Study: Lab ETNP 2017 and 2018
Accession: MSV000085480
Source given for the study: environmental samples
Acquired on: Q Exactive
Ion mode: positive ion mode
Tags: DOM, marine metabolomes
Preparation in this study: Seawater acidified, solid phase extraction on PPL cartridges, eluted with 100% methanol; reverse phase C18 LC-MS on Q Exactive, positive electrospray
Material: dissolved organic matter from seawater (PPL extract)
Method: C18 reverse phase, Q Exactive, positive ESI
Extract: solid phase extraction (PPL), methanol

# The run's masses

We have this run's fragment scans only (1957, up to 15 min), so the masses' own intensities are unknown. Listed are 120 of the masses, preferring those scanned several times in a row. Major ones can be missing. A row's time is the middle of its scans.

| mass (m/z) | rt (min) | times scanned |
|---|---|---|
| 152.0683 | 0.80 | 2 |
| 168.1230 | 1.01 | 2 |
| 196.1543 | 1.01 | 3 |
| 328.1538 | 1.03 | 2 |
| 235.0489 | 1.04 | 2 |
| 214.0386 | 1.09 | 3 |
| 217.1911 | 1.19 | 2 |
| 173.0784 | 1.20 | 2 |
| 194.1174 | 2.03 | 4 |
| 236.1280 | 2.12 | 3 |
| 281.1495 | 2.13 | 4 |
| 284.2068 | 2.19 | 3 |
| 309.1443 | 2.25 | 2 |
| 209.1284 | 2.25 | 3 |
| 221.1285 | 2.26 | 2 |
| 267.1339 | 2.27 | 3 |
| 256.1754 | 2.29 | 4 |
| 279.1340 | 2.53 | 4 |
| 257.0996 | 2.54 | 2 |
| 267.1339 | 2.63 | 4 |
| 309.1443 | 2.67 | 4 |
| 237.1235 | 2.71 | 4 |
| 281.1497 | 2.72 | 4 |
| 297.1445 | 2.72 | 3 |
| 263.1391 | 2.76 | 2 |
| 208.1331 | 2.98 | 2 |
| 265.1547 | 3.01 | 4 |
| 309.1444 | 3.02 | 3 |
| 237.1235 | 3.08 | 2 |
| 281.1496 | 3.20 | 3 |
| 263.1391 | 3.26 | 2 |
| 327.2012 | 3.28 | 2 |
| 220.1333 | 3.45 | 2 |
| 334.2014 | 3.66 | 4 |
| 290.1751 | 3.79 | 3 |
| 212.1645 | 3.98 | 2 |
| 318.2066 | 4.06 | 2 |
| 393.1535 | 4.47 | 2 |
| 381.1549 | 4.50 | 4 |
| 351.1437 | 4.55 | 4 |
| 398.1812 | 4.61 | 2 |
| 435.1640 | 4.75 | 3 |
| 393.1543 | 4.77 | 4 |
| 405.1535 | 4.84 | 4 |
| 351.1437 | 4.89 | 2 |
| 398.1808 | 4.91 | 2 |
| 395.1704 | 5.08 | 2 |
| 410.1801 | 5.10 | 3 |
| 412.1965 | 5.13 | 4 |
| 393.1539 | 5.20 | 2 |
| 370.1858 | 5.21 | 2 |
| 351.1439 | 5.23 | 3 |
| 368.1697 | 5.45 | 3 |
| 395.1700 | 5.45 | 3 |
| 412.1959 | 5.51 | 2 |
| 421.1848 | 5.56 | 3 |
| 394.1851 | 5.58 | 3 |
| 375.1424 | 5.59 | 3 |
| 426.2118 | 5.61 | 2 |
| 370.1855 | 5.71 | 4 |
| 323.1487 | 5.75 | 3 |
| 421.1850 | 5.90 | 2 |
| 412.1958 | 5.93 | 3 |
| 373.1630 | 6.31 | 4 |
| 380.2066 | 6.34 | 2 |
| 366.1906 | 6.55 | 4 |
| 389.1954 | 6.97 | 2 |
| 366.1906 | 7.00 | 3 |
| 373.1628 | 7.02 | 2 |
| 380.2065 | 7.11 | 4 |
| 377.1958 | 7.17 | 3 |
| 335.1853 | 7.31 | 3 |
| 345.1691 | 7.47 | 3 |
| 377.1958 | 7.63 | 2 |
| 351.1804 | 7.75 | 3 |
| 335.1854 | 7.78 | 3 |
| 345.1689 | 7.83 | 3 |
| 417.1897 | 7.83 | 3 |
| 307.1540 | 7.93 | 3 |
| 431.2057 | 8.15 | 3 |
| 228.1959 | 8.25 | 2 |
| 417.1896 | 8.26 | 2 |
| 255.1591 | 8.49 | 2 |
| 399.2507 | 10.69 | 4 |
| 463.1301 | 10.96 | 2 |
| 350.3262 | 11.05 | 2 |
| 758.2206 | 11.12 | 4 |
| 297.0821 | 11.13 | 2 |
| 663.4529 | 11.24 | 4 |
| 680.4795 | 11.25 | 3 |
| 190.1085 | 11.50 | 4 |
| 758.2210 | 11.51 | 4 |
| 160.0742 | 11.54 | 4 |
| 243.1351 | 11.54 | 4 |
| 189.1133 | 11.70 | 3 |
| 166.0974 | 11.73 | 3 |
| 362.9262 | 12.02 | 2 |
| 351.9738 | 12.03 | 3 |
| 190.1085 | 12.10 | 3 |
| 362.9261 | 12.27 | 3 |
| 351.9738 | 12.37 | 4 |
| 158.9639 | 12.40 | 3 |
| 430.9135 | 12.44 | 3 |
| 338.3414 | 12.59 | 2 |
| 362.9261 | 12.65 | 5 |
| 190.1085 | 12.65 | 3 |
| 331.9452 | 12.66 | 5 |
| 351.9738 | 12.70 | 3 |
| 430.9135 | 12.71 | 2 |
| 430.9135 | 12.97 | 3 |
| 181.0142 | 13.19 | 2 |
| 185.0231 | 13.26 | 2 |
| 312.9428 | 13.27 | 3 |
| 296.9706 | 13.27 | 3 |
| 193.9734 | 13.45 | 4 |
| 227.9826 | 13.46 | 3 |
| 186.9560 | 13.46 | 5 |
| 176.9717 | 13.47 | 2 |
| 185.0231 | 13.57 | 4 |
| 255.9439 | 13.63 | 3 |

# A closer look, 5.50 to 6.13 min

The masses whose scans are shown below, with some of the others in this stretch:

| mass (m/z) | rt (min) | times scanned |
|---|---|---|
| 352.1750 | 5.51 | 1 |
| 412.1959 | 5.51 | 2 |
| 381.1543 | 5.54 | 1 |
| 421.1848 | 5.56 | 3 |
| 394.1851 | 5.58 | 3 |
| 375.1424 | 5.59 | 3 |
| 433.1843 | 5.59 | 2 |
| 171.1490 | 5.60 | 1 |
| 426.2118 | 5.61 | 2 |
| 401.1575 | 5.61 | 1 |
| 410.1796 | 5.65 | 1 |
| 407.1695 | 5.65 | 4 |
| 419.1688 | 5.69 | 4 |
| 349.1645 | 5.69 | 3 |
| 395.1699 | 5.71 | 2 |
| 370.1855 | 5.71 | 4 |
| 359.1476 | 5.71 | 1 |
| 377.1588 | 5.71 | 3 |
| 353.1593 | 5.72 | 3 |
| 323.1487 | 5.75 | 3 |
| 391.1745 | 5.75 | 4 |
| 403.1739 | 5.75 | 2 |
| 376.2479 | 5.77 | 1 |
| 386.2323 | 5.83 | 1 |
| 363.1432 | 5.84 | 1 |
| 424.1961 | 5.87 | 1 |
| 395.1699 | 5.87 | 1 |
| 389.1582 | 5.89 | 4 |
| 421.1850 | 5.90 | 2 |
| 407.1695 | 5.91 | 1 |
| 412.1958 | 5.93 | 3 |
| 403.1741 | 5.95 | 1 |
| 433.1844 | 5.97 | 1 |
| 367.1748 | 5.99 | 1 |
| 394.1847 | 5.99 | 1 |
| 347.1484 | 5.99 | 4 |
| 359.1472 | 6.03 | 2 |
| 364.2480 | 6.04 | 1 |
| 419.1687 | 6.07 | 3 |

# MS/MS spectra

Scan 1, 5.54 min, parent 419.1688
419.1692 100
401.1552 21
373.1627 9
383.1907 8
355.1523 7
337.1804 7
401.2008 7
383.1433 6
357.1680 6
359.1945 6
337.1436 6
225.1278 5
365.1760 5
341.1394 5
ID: Best ion formula, uncertain: C22H27O8+. (p = 0.73).
Peak formulas, by exact mass: 225.1278: C16H17O+; 337.1436: C21H21O4+; 341.1394: C20H21O5+ (C2H6O3 lost); 419.1692: C22H27O8+ precursor

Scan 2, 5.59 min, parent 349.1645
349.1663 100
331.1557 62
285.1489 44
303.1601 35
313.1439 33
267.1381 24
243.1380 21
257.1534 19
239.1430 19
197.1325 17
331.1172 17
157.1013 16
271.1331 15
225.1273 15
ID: Ion C19H25O6+, likely [M+H]+ of C19H24O6; structure open. (p = 0.85).
Peak formulas, by exact mass: 157.1013: C12H13+; 197.1325: C15H17+; 225.1273: C16H17O+; 239.1430: C17H19O+; 243.1380: C16H19O2+; 257.1534: C17H21O2+ (C2H4O4 lost); 267.1381: C18H19O2+; 271.1331: C17H19O3+ (C2H6O3 lost); 285.1489: C18H21O3+ (CH2O2 + H2O lost); 303.1601: C18H23O4+ (CH2O2 lost); 313.1439: C19H21O4+ (2 H2O lost); 349.1663: C19H25O6+ precursor

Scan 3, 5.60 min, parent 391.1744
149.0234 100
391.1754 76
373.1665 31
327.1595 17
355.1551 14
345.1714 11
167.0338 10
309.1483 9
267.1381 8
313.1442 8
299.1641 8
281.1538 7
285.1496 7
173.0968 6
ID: Ion C21H27O7+, likely [M+H]+ of C21H26O7; structure open. (p = 0.76).
Ranked candidates for C21H26O7 [M+H]+: Salvinorin B, COC(=O)C1CC(O)C(=O)C2C1(C)CCC1C(=O)OC(c3ccoc3)CC12C 0.24; C=C1CC23CC1(O)CCC2C12C=COC(O1)C(C)(C(=O)OC)C2C3C(=O)OC 0.10; CCOC(=O)C1CC(O)CC2C1C1CC3(OC(c4ccoc4)CC23C)C(=O)O1 0.06; something else 0.60
Peak formulas, by exact mass: 149.0234: C8H5O3+; 167.0338: C8H7O4+; 173.0968: C12H13O+; 267.1381: C18H19O2+; 281.1538: C19H21O2+; 285.1496: C18H21O3+; 299.1641: C19H23O3+ (C2H4O4 lost); 309.1483: C20H21O3+; 313.1442: C19H21O4+ (C2H6O3 lost); 327.1595: C20H23O4+ (CH2O2 + H2O lost); 355.1551: C21H23O5+ (2 H2O lost); 391.1754: C21H27O7+ precursor

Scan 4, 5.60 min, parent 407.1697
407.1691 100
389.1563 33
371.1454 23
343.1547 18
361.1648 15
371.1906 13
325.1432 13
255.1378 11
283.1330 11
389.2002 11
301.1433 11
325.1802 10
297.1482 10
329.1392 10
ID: Ion C21H27O8+, likely [M+H]+ of C21H26O8; structure open. (p = 0.83).
Peak formulas, by exact mass: 255.1378: C17H19O2+; 283.1330: C18H19O3+; 297.1482: C19H21O3+; 301.1433: C18H21O4+; 325.1432: C20H21O4+; 329.1392: C19H21O5+ (C2H6O3 lost); 343.1547: C20H23O5+ (CH2O2 + H2O lost); 361.1648: C20H25O6+ (CH2O2 lost); 407.1691: C21H27O8+ precursor

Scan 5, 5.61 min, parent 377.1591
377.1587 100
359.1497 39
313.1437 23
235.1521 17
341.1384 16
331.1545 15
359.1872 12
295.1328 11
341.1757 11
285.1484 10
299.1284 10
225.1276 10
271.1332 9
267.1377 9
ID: Ion C20H25O7+, likely [M+H]+ of C20H24O7; structure open. (p = 0.84).
Ranked candidates for C20H24O7 [M+H]+: Ailanthone, C=C1C(O)C2(O)OCC34C(CC5C(C)=CC(=O)C(O)C5(C)C23)OC(=O)CC14 0.29; Shinjudilactone, CC1=CC(=O)C(O)C2(C)C1CC1OC(=O)CC3C(C)C4(O)C(=O)OCC13C42 0.07; CC1CC23OC(=O)C4C5(O)OC(C)(CC5C)C(=O)C5=CC2C(O)C1(C)OC543 0.06; CC1C(=O)OC2CC34C5CC(C(C)(C)C)C36CC(=O)OC6OC4(C(=O)O5)C21 0.04; something else 0.54
Peak formulas, by exact mass: 225.1276: C16H17O+; 267.1377: C18H19O2+; 271.1332: C17H19O3+; 285.1484: C18H21O3+ (C2H4O4 lost); 295.1328: C19H19O3+; 299.1284: C18H19O4+ (C2H6O3 lost); 313.1437: C19H21O4+ (CH2O2 + H2O lost); 331.1545: C19H23O5+ (CH2O2 lost); 341.1384: C20H21O5+ (2 H2O lost); 359.1497: C20H23O6+ (H2O lost); 377.1587: C20H25O7+ precursor

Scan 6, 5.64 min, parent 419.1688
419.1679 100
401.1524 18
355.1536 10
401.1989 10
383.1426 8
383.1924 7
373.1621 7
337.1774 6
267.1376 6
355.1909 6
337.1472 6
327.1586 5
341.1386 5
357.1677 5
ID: Best ion formula, uncertain: C22H27O8+. A better scan would help confirm this. (p = 0.89).
Peak formulas, by exact mass: 267.1376: C18H19O2+; 327.1586: C20H23O4+ (C2H4O4 lost); 341.1386: C20H21O5+ (C2H6O3 lost); 355.1536: C21H23O5+ (CH2O2 + H2O lost); 419.1679: C22H27O8+ precursor

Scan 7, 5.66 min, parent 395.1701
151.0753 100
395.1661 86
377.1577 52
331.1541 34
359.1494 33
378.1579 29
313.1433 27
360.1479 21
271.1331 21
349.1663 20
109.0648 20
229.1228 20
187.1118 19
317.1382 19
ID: Mass differences fit 2 H2O to 359.1494, CH2O2 + H2O to 331.1541. Low-mass fragments fit 109.0648 C7H9O+. Formula: undetermined. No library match.

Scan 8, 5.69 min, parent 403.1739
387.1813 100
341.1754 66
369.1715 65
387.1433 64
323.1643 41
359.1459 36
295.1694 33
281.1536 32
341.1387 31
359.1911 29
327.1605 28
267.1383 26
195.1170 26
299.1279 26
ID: Reads as metal adduct ion. (p = 0.76)

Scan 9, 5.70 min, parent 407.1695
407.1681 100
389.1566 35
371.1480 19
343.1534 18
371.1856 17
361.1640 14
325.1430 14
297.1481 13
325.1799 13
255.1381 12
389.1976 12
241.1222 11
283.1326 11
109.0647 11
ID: Best ion formula, uncertain: C21H27O8+. (p = 0.86).
Peak formulas, by exact mass: 109.0647: C7H9O+; 241.1222: C16H17O2+; 255.1381: C17H19O2+; 283.1326: C18H19O3+; 297.1481: C19H21O3+; 325.1430: C20H21O4+; 343.1534: C20H23O5+ (CH2O2 + H2O lost); 361.1640: C20H25O6+ (CH2O2 lost); 371.1480: C21H23O6+ (2 H2O lost); 407.1681: C21H27O8+ precursor

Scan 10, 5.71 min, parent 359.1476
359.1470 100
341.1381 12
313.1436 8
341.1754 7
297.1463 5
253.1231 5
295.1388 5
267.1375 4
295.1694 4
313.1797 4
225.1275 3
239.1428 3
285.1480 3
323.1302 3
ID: Mass differences fit H2O to 341.1381, C2H2O3 to 285.1480. Formula: undetermined. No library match.

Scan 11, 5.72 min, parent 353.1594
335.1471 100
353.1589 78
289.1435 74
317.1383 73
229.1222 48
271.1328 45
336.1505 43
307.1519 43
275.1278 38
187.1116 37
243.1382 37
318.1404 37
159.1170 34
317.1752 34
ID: Ion C18H25O7+, likely [M+H]+ of C18H24O7; structure open. (p = 0.91).
Peak formulas, by exact mass: 159.1170: C12H15+; 187.1116: C13H15O+; 229.1222: C15H17O2+; 243.1382: C16H19O2+; 271.1328: C17H19O3+; 275.1278: C16H19O4+ (C2H6O3 lost); 289.1435: C17H21O4+ (CH2O2 + H2O lost); 317.1383: C18H21O5+ (2 H2O lost); 353.1589: C18H25O7+ precursor

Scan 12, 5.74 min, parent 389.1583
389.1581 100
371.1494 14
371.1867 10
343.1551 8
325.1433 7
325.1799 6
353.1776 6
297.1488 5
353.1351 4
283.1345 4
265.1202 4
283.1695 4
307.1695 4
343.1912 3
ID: Best ion formula, uncertain: C19H26NaO7+.

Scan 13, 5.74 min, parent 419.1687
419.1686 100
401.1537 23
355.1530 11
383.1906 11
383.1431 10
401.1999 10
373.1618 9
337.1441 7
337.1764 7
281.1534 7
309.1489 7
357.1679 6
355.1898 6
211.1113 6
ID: Composition C22H27O8+; not identified further. A better scan would help confirm this. (p = 0.91).
Peak formulas, by exact mass: 211.1113: C15H15O+; 281.1534: C19H21O2+; 309.1489: C20H21O3+; 337.1441: C21H21O4+; 355.1530: C21H23O5+ (CH2O2 + H2O lost); 419.1686: C22H27O8+ precursor

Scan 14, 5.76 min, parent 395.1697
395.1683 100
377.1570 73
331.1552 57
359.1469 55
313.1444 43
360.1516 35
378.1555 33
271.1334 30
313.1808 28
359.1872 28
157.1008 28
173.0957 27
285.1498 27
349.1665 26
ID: Composition C20H27O8+; not identified further. (p = 0.97).
Peak formulas, by exact mass: 157.1008: C12H13+; 173.0957: C12H13O+; 271.1334: C17H19O3+; 285.1498: C18H21O3+; 313.1444: C19H21O4+; 331.1552: C19H23O5+ (CH2O2 + H2O lost); 395.1683: C20H27O8+ precursor

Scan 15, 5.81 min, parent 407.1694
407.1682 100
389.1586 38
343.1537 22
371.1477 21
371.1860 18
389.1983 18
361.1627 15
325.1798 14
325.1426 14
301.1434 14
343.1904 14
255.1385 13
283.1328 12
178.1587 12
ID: Ion C21H27O8+, likely [M+H]+ of C21H26O8; structure open. (p = 0.83).
Peak formulas, by exact mass: 255.1385: C17H19O2+; 283.1328: C18H19O3+; 301.1434: C18H21O4+; 325.1426: C20H21O4+; 343.1537: C20H23O5+ (CH2O2 + H2O lost); 371.1477: C21H23O6+ (2 H2O lost); 389.1586: C21H25O7+ (H2O lost); 407.1682: C21H27O8+ precursor

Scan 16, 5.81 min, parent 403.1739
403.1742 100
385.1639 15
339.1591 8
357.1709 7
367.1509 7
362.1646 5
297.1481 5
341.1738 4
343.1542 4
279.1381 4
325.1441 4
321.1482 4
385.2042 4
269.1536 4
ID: Best ion formula, uncertain: C22H27O7+. A better scan would help confirm this. (p = 0.79).
Peak formulas, by exact mass: 269.1536: C18H21O2+; 279.1381: C19H19O2+; 297.1481: C19H21O3+; 321.1482: C21H21O3+; 325.1441: C20H21O4+ (C2H6O3 lost); 339.1591: C21H23O4+ (CH2O2 + H2O lost); 341.1738: C21H25O4+ (CH2O3 lost); 343.1542: C20H23O5+ (C2H4O2 lost); 357.1709: C21H25O5+ (CH2O2 lost); 385.1639: C22H25O6+ (H2O lost); 403.1742: C22H27O7+ precursor

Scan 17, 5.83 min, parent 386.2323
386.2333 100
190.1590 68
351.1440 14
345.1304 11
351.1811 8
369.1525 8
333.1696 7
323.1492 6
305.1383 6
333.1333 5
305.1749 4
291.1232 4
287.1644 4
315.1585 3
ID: Formula candidates: C23H32NO4+ 0.09. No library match.

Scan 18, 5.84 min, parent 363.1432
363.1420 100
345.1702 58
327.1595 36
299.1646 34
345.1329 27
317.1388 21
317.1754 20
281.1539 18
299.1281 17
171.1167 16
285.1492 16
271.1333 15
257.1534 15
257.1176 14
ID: Ion C19H23O7+, likely [M+H]+ of C19H22O7; structure open. (p = 0.90).
Peak formulas, by exact mass: 171.1167: C13H15+; 257.1176: C16H17O3+; 257.1534: C17H21O2+; 271.1333: C17H19O3+ (C2H4O4 lost); 285.1492: C18H21O3+ (CH2O4 lost); 299.1281: C18H19O4+ (CH2O2 + H2O lost); 317.1388: C18H21O5+ (CH2O2 lost); 345.1329: C19H21O6+ (H2O lost); 363.1420: C19H23O7+ precursor

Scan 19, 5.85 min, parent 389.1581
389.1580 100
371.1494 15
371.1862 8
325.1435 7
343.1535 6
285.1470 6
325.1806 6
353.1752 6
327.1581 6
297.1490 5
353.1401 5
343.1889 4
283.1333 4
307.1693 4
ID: Best ion formula, uncertain: C21H25O7+. Another ion of the same compound would help confirm this. (p = 0.82).
Peak formulas, by exact mass: 283.1333: C18H19O3+; 297.1490: C19H21O3+ (C2H4O4 lost); 325.1435: C20H21O4+ (CH2O2 + H2O lost); 327.1581: C20H23O4+ (CH2O3 lost); 343.1535: C20H23O5+ (CH2O2 lost); 371.1494: C21H23O6+ (H2O lost); 389.1580: C21H25O7+ precursor

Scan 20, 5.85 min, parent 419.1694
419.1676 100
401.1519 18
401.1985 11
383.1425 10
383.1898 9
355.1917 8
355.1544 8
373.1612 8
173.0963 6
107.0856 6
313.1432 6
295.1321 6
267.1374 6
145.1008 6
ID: Composition C22H27O8+; not identified further. A better scan would help confirm this. (p = 0.92).
Peak formulas, by exact mass: 107.0856: C8H11+; 145.1008: C11H13+; 173.0963: C12H13O+; 267.1374: C18H19O2+; 295.1321: C19H19O3+; 313.1432: C19H21O4+; 355.1544: C21H23O5+ (CH2O2 + H2O lost); 419.1676: C22H27O8+ precursor

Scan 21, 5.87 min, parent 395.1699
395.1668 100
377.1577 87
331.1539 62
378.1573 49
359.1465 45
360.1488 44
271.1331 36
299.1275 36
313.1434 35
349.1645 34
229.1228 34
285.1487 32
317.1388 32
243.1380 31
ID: Mass differences fit CH2O2 to 349.1645, CH2O2 + H2O to 331.1539. Formula: undetermined. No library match.

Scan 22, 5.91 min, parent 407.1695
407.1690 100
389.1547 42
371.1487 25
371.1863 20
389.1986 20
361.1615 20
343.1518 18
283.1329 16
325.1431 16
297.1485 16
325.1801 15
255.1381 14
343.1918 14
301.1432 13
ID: Composition C21H27O8+; not identified further. (p = 0.96).
Peak formulas, by exact mass: 255.1381: C17H19O2+; 283.1329: C18H19O3+; 297.1485: C19H21O3+; 301.1432: C18H21O4+; 325.1431: C20H21O4+; 371.1487: C21H23O6+ (2 H2O lost); 407.1690: C21H27O8+ precursor

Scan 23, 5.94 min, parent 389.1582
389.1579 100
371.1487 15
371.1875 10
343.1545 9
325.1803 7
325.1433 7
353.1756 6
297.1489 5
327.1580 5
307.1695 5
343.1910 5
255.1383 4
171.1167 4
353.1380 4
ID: Best ion formula, uncertain: C21H25O7+. A better scan would help confirm this. (p = 0.78).
Peak formulas, by exact mass: 171.1167: C13H15+; 255.1383: C17H19O2+; 297.1489: C19H21O3+ (C2H4O4 lost); 325.1433: C20H21O4+ (CH2O2 + H2O lost); 327.1580: C20H23O4+ (CH2O3 lost); 343.1545: C20H23O5+ (CH2O2 lost); 353.1380: C21H21O5+ (2 H2O lost); 371.1487: C21H23O6+ (H2O lost); 389.1579: C21H25O7+ precursor

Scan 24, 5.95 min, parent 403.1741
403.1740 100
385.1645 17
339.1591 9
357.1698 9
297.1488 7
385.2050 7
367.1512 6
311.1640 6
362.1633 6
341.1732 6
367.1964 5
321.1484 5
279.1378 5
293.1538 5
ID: Best ion formula, uncertain: C22H27O7+. Another ion of the same compound would help confirm this. (p = 0.86).
Peak formulas, by exact mass: 279.1378: C19H19O2+; 293.1538: C20H21O2+; 297.1488: C19H21O3+; 311.1640: C20H23O3+ (C2H4O4 lost); 321.1484: C21H21O3+; 339.1591: C21H23O4+ (CH2O2 + H2O lost); 357.1698: C21H25O5+ (CH2O2 lost); 385.1645: C22H25O6+ (H2O lost); 403.1740: C22H27O7+ precursor

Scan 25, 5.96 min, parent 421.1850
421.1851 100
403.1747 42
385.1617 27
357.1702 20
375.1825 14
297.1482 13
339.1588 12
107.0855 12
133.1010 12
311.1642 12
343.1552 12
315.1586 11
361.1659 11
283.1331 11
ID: Ion C22H29O8+, likely [M+H]+ of C22H28O8; structure open. (p = 0.86).
Ranked candidates for C22H28O8 [M+H]+: CC1CC12C(=O)C1=C(C(=O)C2O)C2(C)CCCC(C)(CC(=O)O)C2C(O)C1OC=O 0.10; something else 0.90
Peak formulas, by exact mass: 107.0855: C8H11+; 133.1010: C10H13+; 283.1331: C18H19O3+; 297.1482: C19H21O3+; 311.1642: C20H23O3+; 315.1586: C19H23O4+; 339.1588: C21H23O4+; 343.1552: C20H23O5+ (C2H6O3 lost); 357.1702: C21H25O5+ (CH2O2 + H2O lost); 361.1659: C20H25O6+ (C2H4O2 lost); 403.1747: C22H27O7+ (H2O lost); 421.1851: C22H29O8+ precursor

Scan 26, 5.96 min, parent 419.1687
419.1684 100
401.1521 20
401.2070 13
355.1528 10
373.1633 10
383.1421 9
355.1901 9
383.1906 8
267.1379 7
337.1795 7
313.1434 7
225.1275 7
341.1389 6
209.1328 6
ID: Composition C22H27O8+; not identified further. (p = 0.93).
Peak formulas, by exact mass: 209.1328: C16H17+; 225.1275: C16H17O+; 267.1379: C18H19O2+; 313.1434: C19H21O4+; 341.1389: C20H21O5+ (C2H6O3 lost); 355.1528: C21H23O5+ (CH2O2 + H2O lost); 373.1633: C21H25O6+ (CH2O2 lost); 419.1684: C22H27O8+ precursor

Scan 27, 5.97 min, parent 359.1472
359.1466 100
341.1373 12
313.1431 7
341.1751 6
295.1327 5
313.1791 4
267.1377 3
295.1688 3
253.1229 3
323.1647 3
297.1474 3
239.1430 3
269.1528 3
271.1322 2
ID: Mass differences fit H2O to 341.1373. Formula: undetermined. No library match.

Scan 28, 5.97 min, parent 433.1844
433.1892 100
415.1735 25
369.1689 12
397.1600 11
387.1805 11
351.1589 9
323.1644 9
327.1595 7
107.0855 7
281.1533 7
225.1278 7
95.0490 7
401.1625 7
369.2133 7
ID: Mass differences fit H2O to 415.1735, CH2O2 to 387.1805, CH2O2 + H2O to 369.1689. Low-mass fragments fit 107.0855 C8H11+, 95.0490 C6H7O+. Formula: undetermined. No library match.

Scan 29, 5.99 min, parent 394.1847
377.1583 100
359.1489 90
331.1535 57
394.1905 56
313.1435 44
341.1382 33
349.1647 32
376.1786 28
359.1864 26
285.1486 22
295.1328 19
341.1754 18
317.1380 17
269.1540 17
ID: Mass differences fit NH3 to 377.1583, H2O + NH3 to 359.1489. Formula candidates: C20H28NO7+ 0.71. Assuming C20H28NO7+: fragment formulas: 377.1583 C20H25O7+, 359.1489 C20H23O6+, 349.1647 C19H25O6+, 341.1382 C20H21O5+, 331.1535 C19H23O5+, 317.1380 C18H21O5+, 313.1435 C19H21O4+, 295.1328 C19H19O3+, 285.1486 C18H21O3+, 269.1540 C18H21O2+. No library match.

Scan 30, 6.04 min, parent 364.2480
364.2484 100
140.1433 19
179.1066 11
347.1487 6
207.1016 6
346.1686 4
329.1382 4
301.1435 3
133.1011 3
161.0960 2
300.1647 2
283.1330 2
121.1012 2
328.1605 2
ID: Best ion formula, uncertain: C21H34NO4+. (p = 0.72).
Peak formulas, by exact mass: 121.1012: C9H13+; 133.1011: C10H13+; 140.1433: C9H18N+; 161.0960: C11H13O+; 179.1066: C11H15O2+; 207.1016: C12H15O3+; 364.2484: C21H34NO4+ precursor

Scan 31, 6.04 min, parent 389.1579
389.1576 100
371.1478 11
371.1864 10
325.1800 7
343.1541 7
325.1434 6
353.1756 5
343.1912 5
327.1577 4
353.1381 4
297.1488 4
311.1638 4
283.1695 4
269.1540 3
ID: Best ion formula, uncertain: C19H26NaO7+. (p = 0.74).
Peak formulas, by exact mass: 269.1540: C18H21O2+; 297.1488: C19H21O3+; 327.1577: C18H24NaO4+ (CH2O3 lost); 371.1478: C19H24NaO6+ (H2O lost); 389.1576: C19H26NaO7+ precursor

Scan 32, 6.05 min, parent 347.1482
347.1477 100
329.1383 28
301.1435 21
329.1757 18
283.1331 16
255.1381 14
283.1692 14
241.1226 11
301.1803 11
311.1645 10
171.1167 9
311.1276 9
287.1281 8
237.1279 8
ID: Ion C19H23O6+, likely [M+H]+ of C19H22O6; structure open. (p = 0.79).
Ranked candidates for C19H22O6 [M+H]+: Gibberellic acid, C=C1CC23CC1(O)CCC2C12C=CC(O)C(C)(C(=O)O1)C2C3C(=O)O 0.09; Ponalactone A, CC(C)C1OC(=O)C=C2C1=CC1OC(=O)C3(C)C(O)C4OC4C2(C)C13 0.06; something else 0.85
Peak formulas, by exact mass: 171.1167: C13H15+; 237.1279: C17H17O+; 241.1226: C16H17O2+; 255.1381: C17H19O2+ (C2H4O4 lost); 283.1331: C18H19O3+ (CH2O2 + H2O lost); 287.1281: C17H19O4+ (C2H4O2 lost); 301.1435: C18H21O4+ (CH2O2 lost); 311.1276: C19H19O4+ (2 H2O lost); 329.1383: C19H21O5+ (H2O lost); 347.1477: C19H23O6+ precursor

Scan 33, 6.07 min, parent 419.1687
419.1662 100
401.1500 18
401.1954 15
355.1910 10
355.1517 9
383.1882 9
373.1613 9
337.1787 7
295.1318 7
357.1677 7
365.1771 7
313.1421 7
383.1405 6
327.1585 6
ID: Mass differences fit CH2O2 + H2O to 355.1517. Formula: undetermined. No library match.

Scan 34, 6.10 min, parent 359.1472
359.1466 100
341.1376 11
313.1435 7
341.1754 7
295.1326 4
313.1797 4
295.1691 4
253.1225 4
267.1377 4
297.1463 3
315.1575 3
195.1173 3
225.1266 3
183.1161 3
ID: Mass differences fit H2O to 341.1376, CO2 to 315.1575, C6H8O6 to 183.1161. Formula: undetermined. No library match.

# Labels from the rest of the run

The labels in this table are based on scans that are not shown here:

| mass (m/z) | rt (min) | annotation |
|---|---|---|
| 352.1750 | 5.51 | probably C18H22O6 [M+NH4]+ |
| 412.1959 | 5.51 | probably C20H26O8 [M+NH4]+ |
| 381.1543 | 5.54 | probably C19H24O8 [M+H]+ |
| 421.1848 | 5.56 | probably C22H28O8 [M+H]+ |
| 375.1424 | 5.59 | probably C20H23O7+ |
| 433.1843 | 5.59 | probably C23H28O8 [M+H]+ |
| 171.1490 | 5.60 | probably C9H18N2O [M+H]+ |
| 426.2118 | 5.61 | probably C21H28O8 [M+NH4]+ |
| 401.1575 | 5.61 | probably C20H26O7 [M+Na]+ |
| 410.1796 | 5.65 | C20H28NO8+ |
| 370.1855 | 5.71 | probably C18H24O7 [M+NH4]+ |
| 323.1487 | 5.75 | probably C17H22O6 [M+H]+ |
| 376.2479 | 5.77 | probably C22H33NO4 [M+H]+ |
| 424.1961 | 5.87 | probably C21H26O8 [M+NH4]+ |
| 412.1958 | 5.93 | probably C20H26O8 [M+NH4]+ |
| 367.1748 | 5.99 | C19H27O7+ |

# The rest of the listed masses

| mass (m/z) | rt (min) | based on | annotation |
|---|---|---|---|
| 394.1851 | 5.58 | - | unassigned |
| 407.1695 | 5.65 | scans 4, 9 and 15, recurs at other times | probably C21H26O8 [M+H]+ (perhaps background, or a peak's tail) |
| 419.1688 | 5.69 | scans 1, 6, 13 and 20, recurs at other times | tentatively C22H27O8+ (perhaps background, or a peak's tail) |
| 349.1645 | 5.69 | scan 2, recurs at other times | probably C19H24O6 [M+H]+ (perhaps background, or a peak's tail) |
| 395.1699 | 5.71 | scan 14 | C20H27O8+ |
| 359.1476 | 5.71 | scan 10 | unassigned |
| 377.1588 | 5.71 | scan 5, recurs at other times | probably C20H24O7 [M+H]+ (perhaps background, or a peak's tail) |
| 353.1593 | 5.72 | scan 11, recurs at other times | probably C18H24O7 [M+H]+ (perhaps background, or a peak's tail) |
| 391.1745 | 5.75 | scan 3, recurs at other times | probably C21H26O7 [M+H]+ (perhaps background, or a peak's tail) |
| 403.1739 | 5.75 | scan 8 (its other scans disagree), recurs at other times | probably a metal adduct ion (perhaps background, or a peak's tail) |
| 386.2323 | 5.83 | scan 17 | unassigned |
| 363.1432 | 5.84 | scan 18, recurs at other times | probably C19H22O7 [M+H]+ (perhaps background, or a peak's tail) |
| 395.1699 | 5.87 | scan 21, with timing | probably [M+H]+ of the molecule that gives 412.1958 (C20H26O8) |
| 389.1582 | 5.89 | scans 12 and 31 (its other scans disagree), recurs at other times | tentatively C19H26NaO7+ (perhaps background, or a peak's tail) |
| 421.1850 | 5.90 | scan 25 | probably C22H28O8 [M+H]+ |
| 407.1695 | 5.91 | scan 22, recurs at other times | C21H27O8+ (perhaps background, or a peak's tail) |
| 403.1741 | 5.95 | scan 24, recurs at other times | tentatively C22H27O7+ (perhaps background, or a peak's tail) |
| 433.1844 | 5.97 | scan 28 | unassigned |
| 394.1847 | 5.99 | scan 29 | unassigned |
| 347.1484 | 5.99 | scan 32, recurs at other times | probably C19H22O6 [M+H]+ (perhaps background, or a peak's tail) |
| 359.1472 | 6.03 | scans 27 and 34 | unassigned |
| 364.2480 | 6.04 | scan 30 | tentatively C21H34NO4+ |
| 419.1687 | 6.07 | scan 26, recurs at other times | C22H27O8+ (perhaps background, or a peak's tail) |

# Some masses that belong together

- At 5.93 min, 2 masses probably come from one molecule, C20H26O8: 412.1958 [M+NH4]+ and 395.1699 [M+H]+.